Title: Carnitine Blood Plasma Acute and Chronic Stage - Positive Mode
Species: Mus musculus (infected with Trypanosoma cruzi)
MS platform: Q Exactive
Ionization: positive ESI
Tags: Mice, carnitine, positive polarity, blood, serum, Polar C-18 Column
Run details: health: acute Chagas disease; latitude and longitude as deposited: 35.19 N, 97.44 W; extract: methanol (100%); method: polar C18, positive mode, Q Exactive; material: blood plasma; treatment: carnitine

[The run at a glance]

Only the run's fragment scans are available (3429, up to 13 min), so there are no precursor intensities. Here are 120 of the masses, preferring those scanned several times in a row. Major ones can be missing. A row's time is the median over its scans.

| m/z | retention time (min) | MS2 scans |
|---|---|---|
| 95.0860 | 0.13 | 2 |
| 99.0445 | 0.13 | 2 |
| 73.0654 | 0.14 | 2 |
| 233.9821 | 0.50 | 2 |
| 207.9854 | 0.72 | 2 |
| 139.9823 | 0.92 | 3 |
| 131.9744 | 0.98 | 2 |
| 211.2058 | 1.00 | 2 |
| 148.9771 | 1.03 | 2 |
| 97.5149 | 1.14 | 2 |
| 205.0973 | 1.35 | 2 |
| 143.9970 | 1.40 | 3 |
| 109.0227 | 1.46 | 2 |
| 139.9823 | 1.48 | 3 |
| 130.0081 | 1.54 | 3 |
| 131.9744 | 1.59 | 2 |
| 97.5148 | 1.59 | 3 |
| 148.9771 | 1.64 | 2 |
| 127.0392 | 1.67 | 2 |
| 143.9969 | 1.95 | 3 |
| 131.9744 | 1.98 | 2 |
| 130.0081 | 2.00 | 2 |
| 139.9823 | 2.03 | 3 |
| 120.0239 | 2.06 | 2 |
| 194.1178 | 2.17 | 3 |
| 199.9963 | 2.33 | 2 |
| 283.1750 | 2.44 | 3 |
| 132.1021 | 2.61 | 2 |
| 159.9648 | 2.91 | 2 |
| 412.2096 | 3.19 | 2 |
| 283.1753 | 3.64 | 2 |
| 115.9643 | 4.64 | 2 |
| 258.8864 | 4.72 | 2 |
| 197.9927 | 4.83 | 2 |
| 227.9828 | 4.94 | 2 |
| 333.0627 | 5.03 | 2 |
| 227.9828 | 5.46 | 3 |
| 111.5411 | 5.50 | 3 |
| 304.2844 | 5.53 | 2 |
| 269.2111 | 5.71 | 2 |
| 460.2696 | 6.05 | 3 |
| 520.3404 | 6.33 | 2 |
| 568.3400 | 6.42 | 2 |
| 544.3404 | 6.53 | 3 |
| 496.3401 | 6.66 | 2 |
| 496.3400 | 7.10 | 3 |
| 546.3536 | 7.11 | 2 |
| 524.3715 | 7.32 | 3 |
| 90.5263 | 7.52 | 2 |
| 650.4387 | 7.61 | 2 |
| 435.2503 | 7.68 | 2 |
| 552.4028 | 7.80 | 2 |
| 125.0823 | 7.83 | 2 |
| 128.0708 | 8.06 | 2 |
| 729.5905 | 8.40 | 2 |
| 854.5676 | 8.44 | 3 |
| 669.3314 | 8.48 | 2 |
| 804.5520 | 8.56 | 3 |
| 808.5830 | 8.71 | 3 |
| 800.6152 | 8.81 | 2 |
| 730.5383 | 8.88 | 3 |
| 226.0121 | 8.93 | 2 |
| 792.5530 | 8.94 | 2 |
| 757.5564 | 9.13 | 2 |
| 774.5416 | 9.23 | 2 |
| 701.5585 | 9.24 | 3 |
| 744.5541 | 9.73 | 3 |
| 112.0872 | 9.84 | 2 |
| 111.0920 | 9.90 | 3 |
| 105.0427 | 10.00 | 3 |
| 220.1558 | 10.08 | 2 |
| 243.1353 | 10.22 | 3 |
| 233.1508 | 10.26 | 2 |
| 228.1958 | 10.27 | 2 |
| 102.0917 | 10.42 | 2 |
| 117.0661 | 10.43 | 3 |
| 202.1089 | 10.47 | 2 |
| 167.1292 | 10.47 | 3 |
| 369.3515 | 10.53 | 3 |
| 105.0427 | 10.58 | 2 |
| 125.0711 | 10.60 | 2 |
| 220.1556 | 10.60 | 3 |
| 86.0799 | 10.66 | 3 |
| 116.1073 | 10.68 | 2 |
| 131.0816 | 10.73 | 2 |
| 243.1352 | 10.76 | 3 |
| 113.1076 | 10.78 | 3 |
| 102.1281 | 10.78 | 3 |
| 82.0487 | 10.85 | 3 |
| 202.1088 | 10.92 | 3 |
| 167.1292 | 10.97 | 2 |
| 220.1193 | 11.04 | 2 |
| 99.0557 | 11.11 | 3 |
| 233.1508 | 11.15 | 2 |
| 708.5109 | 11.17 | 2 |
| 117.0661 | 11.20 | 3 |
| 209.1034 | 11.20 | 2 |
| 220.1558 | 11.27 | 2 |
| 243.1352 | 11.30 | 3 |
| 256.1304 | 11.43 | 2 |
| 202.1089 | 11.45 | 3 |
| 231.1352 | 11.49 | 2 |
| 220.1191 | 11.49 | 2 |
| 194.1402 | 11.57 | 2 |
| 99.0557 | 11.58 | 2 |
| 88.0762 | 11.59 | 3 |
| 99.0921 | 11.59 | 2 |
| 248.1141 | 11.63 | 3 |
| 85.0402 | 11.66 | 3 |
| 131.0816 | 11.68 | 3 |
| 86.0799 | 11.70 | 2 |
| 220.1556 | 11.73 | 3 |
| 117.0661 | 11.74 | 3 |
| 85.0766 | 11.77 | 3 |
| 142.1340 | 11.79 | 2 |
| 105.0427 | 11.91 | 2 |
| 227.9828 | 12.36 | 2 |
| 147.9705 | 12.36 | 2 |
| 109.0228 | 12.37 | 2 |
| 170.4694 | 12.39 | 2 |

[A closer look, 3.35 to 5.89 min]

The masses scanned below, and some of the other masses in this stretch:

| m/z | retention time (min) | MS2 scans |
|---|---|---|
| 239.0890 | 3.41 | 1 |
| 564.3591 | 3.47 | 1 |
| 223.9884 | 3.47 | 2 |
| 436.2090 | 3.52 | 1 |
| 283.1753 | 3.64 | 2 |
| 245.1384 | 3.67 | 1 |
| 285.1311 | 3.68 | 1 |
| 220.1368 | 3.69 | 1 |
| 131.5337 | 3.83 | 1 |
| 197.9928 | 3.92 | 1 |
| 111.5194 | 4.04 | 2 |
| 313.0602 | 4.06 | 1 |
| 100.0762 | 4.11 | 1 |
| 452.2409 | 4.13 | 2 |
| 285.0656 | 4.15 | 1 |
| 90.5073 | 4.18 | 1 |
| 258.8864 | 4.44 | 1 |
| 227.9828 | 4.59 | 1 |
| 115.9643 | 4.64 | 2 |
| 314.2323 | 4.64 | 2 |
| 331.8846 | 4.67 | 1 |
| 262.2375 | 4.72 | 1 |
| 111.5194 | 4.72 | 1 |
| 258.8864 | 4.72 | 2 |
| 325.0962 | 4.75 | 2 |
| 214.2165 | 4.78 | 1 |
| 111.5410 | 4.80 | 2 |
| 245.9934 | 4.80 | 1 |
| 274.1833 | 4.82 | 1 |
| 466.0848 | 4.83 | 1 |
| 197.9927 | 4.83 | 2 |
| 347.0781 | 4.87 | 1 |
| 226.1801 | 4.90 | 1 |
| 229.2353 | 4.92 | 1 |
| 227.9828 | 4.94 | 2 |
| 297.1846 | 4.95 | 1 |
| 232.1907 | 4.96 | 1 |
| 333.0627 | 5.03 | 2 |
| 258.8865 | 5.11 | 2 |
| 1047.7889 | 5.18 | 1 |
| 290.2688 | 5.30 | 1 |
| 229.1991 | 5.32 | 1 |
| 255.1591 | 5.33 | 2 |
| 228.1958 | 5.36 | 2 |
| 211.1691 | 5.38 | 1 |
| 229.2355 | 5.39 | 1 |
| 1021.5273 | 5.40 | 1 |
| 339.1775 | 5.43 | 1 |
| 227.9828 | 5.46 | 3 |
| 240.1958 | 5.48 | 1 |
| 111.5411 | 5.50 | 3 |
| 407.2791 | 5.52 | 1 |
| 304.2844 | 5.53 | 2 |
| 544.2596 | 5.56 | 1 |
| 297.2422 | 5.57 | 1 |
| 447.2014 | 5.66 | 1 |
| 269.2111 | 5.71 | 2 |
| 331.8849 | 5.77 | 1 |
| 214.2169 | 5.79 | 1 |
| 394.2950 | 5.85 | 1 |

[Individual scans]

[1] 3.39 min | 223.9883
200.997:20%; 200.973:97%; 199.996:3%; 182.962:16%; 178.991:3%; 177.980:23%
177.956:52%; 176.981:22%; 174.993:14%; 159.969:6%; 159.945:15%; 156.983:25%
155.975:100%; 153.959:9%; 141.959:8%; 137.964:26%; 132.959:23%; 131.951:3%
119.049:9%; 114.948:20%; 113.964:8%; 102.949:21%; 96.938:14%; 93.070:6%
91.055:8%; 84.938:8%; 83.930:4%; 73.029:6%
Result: Likely inorganic or metal-containing ion.

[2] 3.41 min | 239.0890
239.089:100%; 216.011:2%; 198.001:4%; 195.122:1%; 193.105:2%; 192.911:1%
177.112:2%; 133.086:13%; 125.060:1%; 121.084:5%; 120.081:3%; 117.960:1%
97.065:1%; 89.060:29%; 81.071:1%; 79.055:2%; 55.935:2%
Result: [M+Na]+ of C10H16O5; best candidate, uncertain: Lactone G (AA-DEG), O=C1CCCCC(=O)OCCOCCO1. This ion alone may not settle the call.
Peak assignments: 79.055 C6H7+ (loss of C4H9NaO5) | 89.060 C4H9O2+ (loss of C6H7NaO3) | 133.086 C6H13O3+ (loss of C4H3NaO2) | 239.089 C10H16NaO5+ precursor

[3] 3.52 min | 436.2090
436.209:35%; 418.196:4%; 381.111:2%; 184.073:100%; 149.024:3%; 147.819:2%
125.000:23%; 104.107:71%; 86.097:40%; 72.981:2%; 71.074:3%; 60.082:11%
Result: Best ion formula, uncertain: C19H35NO8P+.
Peak assignments: 60.082 C3H10N+ | 86.097 C5H12N+ | 104.107 C5H14NO+ | 125.000 C2H6O4P+ | 184.073 C5H15NO4P+ | 436.209 C19H35NO8P+ precursor

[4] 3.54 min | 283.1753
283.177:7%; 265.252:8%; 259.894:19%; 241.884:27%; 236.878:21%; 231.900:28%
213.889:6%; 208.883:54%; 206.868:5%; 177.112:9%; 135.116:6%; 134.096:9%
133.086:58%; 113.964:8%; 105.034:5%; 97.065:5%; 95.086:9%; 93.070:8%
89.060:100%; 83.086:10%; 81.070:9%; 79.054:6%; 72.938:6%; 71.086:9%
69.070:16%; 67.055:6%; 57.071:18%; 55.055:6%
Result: [M+H]+ of C12H26O7; probably Hexaethylene glycol, OCCOCCOCCOCCOCCOCCO or a near isomer. Class: Organooxygen compounds.
Structure candidates for C12H26O7 [M+H]+, most likely first: Hexaethylene glycol, OCCOCCOCCOCCOCCOCCO: 0.40 | other: 0.60
Peak assignments: 55.055 C4H7+ | 57.071 C4H9+ | 67.055 C5H7+ | 69.070 C5H9+ | 71.086 C5H11+ | 79.054 C6H7+ | 81.070 C6H9+ | 83.086 C6H11+ | 89.060 C4H9O2+ (loss of C8H18O5) | 93.070 C7H9+ | 95.086 C7H11+ | 97.065 C6H9O+ | 105.034 C7H5O+ | 133.086 C6H13O3+ (loss of C6H14O4) | 177.112 C8H17O4+ (loss of C4H10O3) | 283.177 C12H27O7+ precursor

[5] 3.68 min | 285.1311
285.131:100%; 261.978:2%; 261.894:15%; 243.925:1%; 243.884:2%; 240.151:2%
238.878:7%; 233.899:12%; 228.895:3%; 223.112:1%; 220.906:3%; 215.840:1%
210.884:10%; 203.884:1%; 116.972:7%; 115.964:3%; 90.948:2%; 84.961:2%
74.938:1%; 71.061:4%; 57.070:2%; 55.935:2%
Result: Low-mass fragments fit 71.061 C3H7N2+, 57.070 C4H9+.

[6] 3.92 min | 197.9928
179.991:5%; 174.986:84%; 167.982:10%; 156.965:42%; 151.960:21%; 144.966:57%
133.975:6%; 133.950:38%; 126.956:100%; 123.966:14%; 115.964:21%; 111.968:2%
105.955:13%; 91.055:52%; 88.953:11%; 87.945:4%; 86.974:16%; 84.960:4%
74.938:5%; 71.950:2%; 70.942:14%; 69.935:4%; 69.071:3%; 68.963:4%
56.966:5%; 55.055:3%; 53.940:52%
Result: Likely inorganic or metal-containing ion.

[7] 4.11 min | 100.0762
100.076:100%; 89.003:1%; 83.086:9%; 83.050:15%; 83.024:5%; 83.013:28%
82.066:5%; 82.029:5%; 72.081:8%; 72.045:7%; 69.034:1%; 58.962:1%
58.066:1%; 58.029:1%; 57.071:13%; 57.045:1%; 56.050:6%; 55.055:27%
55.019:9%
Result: C5H10NO+; most likely C5H9NO as [M+H]+. No structure assigned.
Peak assignments: 55.019 C3H3O+ (loss of C2H7N) | 55.055 C4H7+ (loss of CH3NO) | 56.050 C3H6N+ (loss of C2H4O) | 57.071 C4H9+ (loss of HNCO) | 58.066 C3H8N+ (loss of C2H2O) | 72.045 C3H6NO+ (loss of C2H4) | 72.081 C4H10N+ (loss of CO) | 82.066 C5H8N+ (loss of H2O) | 83.050 C5H7O+ (loss of NH3) | 100.076 C5H10NO+ precursor

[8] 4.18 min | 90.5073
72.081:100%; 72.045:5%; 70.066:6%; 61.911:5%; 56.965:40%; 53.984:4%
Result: No confident match or formula.

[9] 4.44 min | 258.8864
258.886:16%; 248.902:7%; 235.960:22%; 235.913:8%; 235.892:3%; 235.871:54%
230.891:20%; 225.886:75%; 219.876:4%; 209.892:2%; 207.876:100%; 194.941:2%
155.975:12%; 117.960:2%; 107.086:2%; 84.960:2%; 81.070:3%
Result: Likely iron adduct ion: Fe2C4H5NO5+.

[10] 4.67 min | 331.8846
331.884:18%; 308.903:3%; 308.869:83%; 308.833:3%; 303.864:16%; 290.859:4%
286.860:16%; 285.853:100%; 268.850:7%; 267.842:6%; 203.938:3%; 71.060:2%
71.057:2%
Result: Likely inorganic or metal-containing ion.

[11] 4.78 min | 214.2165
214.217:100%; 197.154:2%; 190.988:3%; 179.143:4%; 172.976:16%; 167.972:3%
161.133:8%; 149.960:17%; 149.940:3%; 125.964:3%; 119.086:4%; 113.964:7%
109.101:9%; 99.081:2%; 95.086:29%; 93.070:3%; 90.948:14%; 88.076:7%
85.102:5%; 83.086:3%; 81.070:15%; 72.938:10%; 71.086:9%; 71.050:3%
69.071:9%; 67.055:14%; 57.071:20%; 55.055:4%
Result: C13H28NO+; most likely C13H27NO as [M+H]+. No structure assigned.
Structure candidates for C13H27NO [M+H]+, most likely first: N-methyldodecanamide, CCCCCCCCCCCC(=O)NC: 0.11 | Tridecanamide, CCCCCCCCCCCCC(N)=O: 0.08 | N,N-dimethylundecanamide, CCCCCCCCCCC(=O)N(C)C: 0.04 | other: 0.77
Peak assignments: 55.055 C4H7+ (loss of C9H21NO) | 57.071 C4H9+ (loss of C9H19NO) | 67.055 C5H7+ | 69.071 C5H9+ (loss of C8H19NO) | 71.050 C4H7O+ (loss of C9H21N) | 71.086 C5H11+ (loss of C8H17NO) | 81.070 C6H9+ | 83.086 C6H11+ (loss of C7H17NO) | 85.102 C6H13+ (loss of C7H15NO) | 88.076 C4H10NO+ (loss of C9H18) | 93.070 C7H9+ | 95.086 C7H11+ | 99.081 C6H11O+ (loss of C7H17N) | 109.101 C8H13+ | 214.217 C13H28NO+ precursor

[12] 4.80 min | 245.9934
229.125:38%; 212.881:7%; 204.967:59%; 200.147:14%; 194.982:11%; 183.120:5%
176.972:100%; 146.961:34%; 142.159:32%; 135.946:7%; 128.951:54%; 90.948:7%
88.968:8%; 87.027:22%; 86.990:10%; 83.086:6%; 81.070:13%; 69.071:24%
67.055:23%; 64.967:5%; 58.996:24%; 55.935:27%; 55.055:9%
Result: Likely iron adduct ion: FeC6H10N2O5+.

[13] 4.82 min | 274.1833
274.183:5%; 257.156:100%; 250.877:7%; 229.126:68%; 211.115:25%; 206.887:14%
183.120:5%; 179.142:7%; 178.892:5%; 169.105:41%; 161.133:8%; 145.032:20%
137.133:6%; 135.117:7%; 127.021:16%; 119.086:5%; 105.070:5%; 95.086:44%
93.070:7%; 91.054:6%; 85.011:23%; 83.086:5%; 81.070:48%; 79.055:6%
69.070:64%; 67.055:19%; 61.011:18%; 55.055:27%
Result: Composition C14H28NO2S+; not identified further.
Peak assignments: 55.055 C4H7+ | 61.011 C2H5S+ | 67.055 C5H7+ | 69.070 C5H9+ | 79.055 C6H7+ | 81.070 C6H9+ (loss of C8H19NO2S) | 83.086 C6H11+ (loss of C8H17NO2S) | 85.011 C4H5S+ (loss of C10H23NO2) | 91.054 C7H7+ | 93.070 C7H9+ | 95.086 C7H11+ (loss of C7H17NO2S) | 105.070 C8H9+ | 119.086 C9H11+ | 127.021 C6H7OS+ | 135.117 C10H15+ | 137.133 C10H17+ (loss of C4H11NO2S) | 145.032 C6H9O2S+ (loss of C8H19N) | 161.133 C12H17+ | 169.105 C10H17S+ (loss of C4H11NO2) | 183.120 C11H19S+ (loss of C3H9NO2) | 229.126 C12H21O2S+ (loss of C2H7N) | 274.183 C14H28NO2S+ precursor

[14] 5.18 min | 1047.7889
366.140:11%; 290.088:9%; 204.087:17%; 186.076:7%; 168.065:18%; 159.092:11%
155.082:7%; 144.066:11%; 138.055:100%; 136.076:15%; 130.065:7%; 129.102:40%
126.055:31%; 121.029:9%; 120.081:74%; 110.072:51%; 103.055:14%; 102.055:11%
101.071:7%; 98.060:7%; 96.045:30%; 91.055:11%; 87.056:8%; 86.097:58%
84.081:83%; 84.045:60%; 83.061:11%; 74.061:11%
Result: Low-mass fragments fit 159.092 C10H11N2+, 144.066 C6H10NO3+, 136.076 C8H10NO+, 130.065 C9H8N+, 120.081 C8H10N+, 110.072 C5H8N3+, 103.055 C8H7+, 102.055 C4H8NO2+, 101.071 C4H9N2O+, 98.060 C5H8NO+, 96.045 C5H6NO+, 91.055 C7H7+, 87.056 C3H7N2O+, 86.097 C5H12N+, 84.081 C5H10N+, 84.045 C4H6NO+, 83.061 C4H7N2+, 74.061 C3H8NO+.

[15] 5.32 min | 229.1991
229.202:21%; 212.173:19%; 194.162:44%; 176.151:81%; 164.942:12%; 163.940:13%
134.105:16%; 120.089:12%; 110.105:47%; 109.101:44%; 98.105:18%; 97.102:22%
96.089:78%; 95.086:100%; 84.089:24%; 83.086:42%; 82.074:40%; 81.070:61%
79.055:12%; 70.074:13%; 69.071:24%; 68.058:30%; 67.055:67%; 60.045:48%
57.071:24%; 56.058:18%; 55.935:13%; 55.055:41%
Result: Composition C13H26NO2+; not identified further. The selected precursor is its M+1 isotope peak.

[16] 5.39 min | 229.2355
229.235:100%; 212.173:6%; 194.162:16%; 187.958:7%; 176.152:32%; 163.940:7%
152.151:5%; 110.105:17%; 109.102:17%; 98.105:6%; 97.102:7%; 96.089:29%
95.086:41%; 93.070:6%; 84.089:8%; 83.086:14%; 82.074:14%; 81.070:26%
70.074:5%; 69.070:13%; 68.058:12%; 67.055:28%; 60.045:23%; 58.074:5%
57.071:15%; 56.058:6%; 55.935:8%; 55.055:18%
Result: C14H30NO+; most likely C14H29NO as [M+H]+. No structure assigned. The selected precursor is its M+1 isotope peak.

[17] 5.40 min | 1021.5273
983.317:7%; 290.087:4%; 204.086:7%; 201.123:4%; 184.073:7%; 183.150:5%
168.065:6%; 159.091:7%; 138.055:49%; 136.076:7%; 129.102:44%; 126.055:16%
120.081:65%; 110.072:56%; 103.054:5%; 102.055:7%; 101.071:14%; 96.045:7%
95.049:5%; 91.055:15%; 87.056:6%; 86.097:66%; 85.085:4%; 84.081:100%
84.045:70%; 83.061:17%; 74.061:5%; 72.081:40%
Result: A weak lead: LPE 20:5, C25H42NO7P, [2M+Na]+. This ion alone may not settle the call.
Peak assignments: 72.081 C4H10N+ | 74.061 C3H8NO+ | 83.061 C4H7N2+ | 84.045 C4H6NO+ | 84.081 C5H10N+ | 86.097 C5H12N+ | 87.056 C3H7N2O+ | 91.055 C7H7+ | 95.049 C6H7O+ | 96.045 C5H6NO+ | 101.071 C4H9N2O+ | 102.055 C4H8NO2+ | 103.054 C8H7+ | 120.081 C8H10N+ | 126.055 C6H8NO2+ | 129.102 C6H13N2O+ | 136.076 C8H10NO+ | 138.055 C7H8NO2+ | 168.065 C8H10NO3+ | 183.150 C10H19N2O+

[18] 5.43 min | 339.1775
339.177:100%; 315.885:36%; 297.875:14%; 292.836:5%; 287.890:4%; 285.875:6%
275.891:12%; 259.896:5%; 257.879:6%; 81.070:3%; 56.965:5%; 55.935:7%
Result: Composition C16H28NaO6+; not identified further. This ion alone may not settle the call.

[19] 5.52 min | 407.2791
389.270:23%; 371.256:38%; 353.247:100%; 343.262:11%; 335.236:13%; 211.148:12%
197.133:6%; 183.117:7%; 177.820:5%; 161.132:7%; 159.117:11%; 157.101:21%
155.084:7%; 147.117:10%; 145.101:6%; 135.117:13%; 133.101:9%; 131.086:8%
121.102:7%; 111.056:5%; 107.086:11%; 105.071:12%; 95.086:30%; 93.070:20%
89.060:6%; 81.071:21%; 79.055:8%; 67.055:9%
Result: C24H39O5+; most likely C24H38O5 as [M+H]+. No structure assigned.
Structure candidates for C24H38O5 [M+H]+, most likely first: CC(CCC(=O)O)C1CCC2C3C(=O)C(O)C4CC(O)CCC4(C)C3CCC12C: 0.05 | 3alpha,12beta-Dihydroxy-11-oxo-5beta-cholan-24-oic Acid, CC(CCC(=O)O)C1CCC2C3CCC4CC(O)CCC4(C)C3C(=O)C(O)C12C: 0.04 | CC(CCC(=O)O)C1CCC2C3C(=O)CC4CC(O)CCC4(C)C3C(O)CC12C: 0.03 | CC12CCC(O)CC1C(=O)CC1C2CCC2(C)C(C(CO)CCC(=O)O)CCC12 (in silico): 0.03 | other: 0.85
Peak assignments: 67.055 C5H7+ | 79.055 C6H7+ | 81.071 C6H9+ | 93.070 C7H9+ | 95.086 C7H11+ | 105.071 C8H9+ | 107.086 C8H11+ | 121.102 C9H13+ | 131.086 C10H11+ | 133.101 C10H13+ | 135.117 C10H15+ | 145.101 C11H13+ | 147.117 C11H15+ | 157.101 C12H13+ | 159.117 C12H15+ | 183.117 C14H15+ | 197.133 C15H17+ | 211.148 C16H19+ | 353.247 C24H33O2+ (loss of 3 H2O) | 389.270 C24H37O4+ (loss of H2O)

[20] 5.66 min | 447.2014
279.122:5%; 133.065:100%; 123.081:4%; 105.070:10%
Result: C24H31O8+; most likely C24H30O8 as [M+H]+. No structure assigned.
Peak assignments: 105.070 C8H9+ | 123.081 C8H11O+ | 133.065 C9H9O+ | 279.122 C15H19O5+ (loss of C9H12O3)

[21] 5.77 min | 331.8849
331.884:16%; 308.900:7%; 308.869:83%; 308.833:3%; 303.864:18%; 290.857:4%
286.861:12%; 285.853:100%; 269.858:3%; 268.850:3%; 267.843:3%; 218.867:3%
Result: Likely inorganic or metal-containing ion.

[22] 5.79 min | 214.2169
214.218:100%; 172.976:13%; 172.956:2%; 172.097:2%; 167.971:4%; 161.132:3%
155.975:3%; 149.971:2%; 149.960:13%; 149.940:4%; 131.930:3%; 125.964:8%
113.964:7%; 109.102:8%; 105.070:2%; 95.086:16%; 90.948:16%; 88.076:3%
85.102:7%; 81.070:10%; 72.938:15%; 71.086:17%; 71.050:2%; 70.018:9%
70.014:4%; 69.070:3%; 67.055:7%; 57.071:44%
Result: Composition C13H28NO+; not identified further. A better scan would help confirm this.
Peak assignments: 57.071 C4H9+ (loss of C9H19NO) | 67.055 C5H7+ | 69.070 C5H9+ (loss of C8H19NO) | 71.050 C4H7O+ (loss of C9H21N) | 71.086 C5H11+ (loss of C8H17NO) | 81.070 C6H9+ | 85.102 C6H13+ (loss of C7H15NO) | 88.076 C4H10NO+ (loss of C9H18) | 95.086 C7H11+ | 109.102 C8H13+ | 214.218 C13H28NO+ precursor

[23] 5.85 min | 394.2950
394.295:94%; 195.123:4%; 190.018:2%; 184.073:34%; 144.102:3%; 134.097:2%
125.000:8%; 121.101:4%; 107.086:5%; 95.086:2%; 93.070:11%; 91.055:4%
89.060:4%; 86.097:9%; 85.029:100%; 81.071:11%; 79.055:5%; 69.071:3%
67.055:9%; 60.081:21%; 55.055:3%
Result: Low-mass fragments fit 107.086 C8H11+, 93.070 C7H9+, 86.097 C5H12N+, 85.029 C4H5O2+, 81.071 C6H9+, 79.055 C6H7+, 67.055 C5H7+, 60.081 C3H10N+.

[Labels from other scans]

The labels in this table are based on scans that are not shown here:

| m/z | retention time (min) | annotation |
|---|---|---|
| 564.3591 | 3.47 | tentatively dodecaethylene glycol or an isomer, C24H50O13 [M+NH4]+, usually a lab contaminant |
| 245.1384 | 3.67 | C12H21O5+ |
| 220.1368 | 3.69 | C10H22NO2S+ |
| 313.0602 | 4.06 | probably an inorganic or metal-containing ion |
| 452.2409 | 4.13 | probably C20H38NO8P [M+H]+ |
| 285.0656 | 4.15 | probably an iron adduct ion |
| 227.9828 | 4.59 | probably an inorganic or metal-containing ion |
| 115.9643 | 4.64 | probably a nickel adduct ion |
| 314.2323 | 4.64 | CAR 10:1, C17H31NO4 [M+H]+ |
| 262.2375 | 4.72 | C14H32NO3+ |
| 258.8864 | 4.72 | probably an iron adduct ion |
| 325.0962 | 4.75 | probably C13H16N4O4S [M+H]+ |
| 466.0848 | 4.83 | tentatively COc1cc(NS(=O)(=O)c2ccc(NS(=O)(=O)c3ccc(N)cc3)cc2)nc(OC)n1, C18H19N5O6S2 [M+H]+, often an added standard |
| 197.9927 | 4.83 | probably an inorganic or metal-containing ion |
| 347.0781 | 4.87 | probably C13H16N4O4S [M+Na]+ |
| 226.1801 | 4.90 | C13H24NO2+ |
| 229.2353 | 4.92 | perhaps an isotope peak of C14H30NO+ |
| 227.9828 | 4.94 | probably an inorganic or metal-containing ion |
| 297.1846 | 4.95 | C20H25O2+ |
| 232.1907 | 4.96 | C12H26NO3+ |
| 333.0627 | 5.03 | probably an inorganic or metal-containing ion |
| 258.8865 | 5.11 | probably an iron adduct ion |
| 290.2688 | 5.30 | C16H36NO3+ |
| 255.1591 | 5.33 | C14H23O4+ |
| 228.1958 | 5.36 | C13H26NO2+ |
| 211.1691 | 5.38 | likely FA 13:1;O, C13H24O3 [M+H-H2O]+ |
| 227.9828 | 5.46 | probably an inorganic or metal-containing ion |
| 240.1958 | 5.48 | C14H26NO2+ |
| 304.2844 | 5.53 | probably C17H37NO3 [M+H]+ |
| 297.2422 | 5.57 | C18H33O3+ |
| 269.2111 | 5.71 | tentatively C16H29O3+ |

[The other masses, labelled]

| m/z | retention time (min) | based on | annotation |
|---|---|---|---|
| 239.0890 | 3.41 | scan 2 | tentatively Lactone G (AA-DEG), C10H16O5 [M+Na]+, usually a lab contaminant |
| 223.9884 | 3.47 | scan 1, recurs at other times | probably an inorganic or metal-containing ion (perhaps background, or a peak's tail) |
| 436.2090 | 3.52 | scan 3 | tentatively C19H35NO8P+ |
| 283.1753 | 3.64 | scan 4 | likely Hexaethylene glycol or an isomer, C12H26O7 [M+H]+, usually a lab contaminant |
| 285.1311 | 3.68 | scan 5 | unassigned |
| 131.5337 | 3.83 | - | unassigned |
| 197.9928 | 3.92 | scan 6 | probably an inorganic or metal-containing ion |
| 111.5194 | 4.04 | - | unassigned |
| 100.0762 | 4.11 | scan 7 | probably C5H9NO [M+H]+ |
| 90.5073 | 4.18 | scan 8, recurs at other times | unassigned (perhaps background, or a peak's tail) |
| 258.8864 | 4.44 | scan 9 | probably an iron adduct ion |
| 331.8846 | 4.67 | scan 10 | probably an inorganic or metal-containing ion |
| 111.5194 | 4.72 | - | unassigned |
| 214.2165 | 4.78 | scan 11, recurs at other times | probably C13H27NO [M+H]+ (perhaps background, or a peak's tail) |
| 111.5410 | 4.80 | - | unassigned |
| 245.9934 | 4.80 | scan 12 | probably an iron adduct ion |
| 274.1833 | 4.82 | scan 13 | C14H28NO2S+ |
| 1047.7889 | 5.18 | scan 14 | unassigned |
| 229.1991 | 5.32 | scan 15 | perhaps an isotope peak of C13H26NO2+ |
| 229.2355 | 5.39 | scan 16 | perhaps an isotope peak of C14H30NO+ |
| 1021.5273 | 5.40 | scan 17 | tentatively LPE 20:5, C25H42NO7P [2M+Na]+ |
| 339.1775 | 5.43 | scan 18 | probably C16H28NaO6+ |
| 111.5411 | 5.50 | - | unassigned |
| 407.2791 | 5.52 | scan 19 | probably C24H38O5 [M+H]+ |
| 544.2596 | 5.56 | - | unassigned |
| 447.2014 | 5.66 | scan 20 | probably C24H30O8 [M+H]+ |
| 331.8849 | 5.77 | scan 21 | probably an inorganic or metal-containing ion |
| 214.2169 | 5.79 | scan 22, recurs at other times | probably C13H28NO+ (perhaps background, or a peak's tail) |
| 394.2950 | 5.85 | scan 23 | unassigned |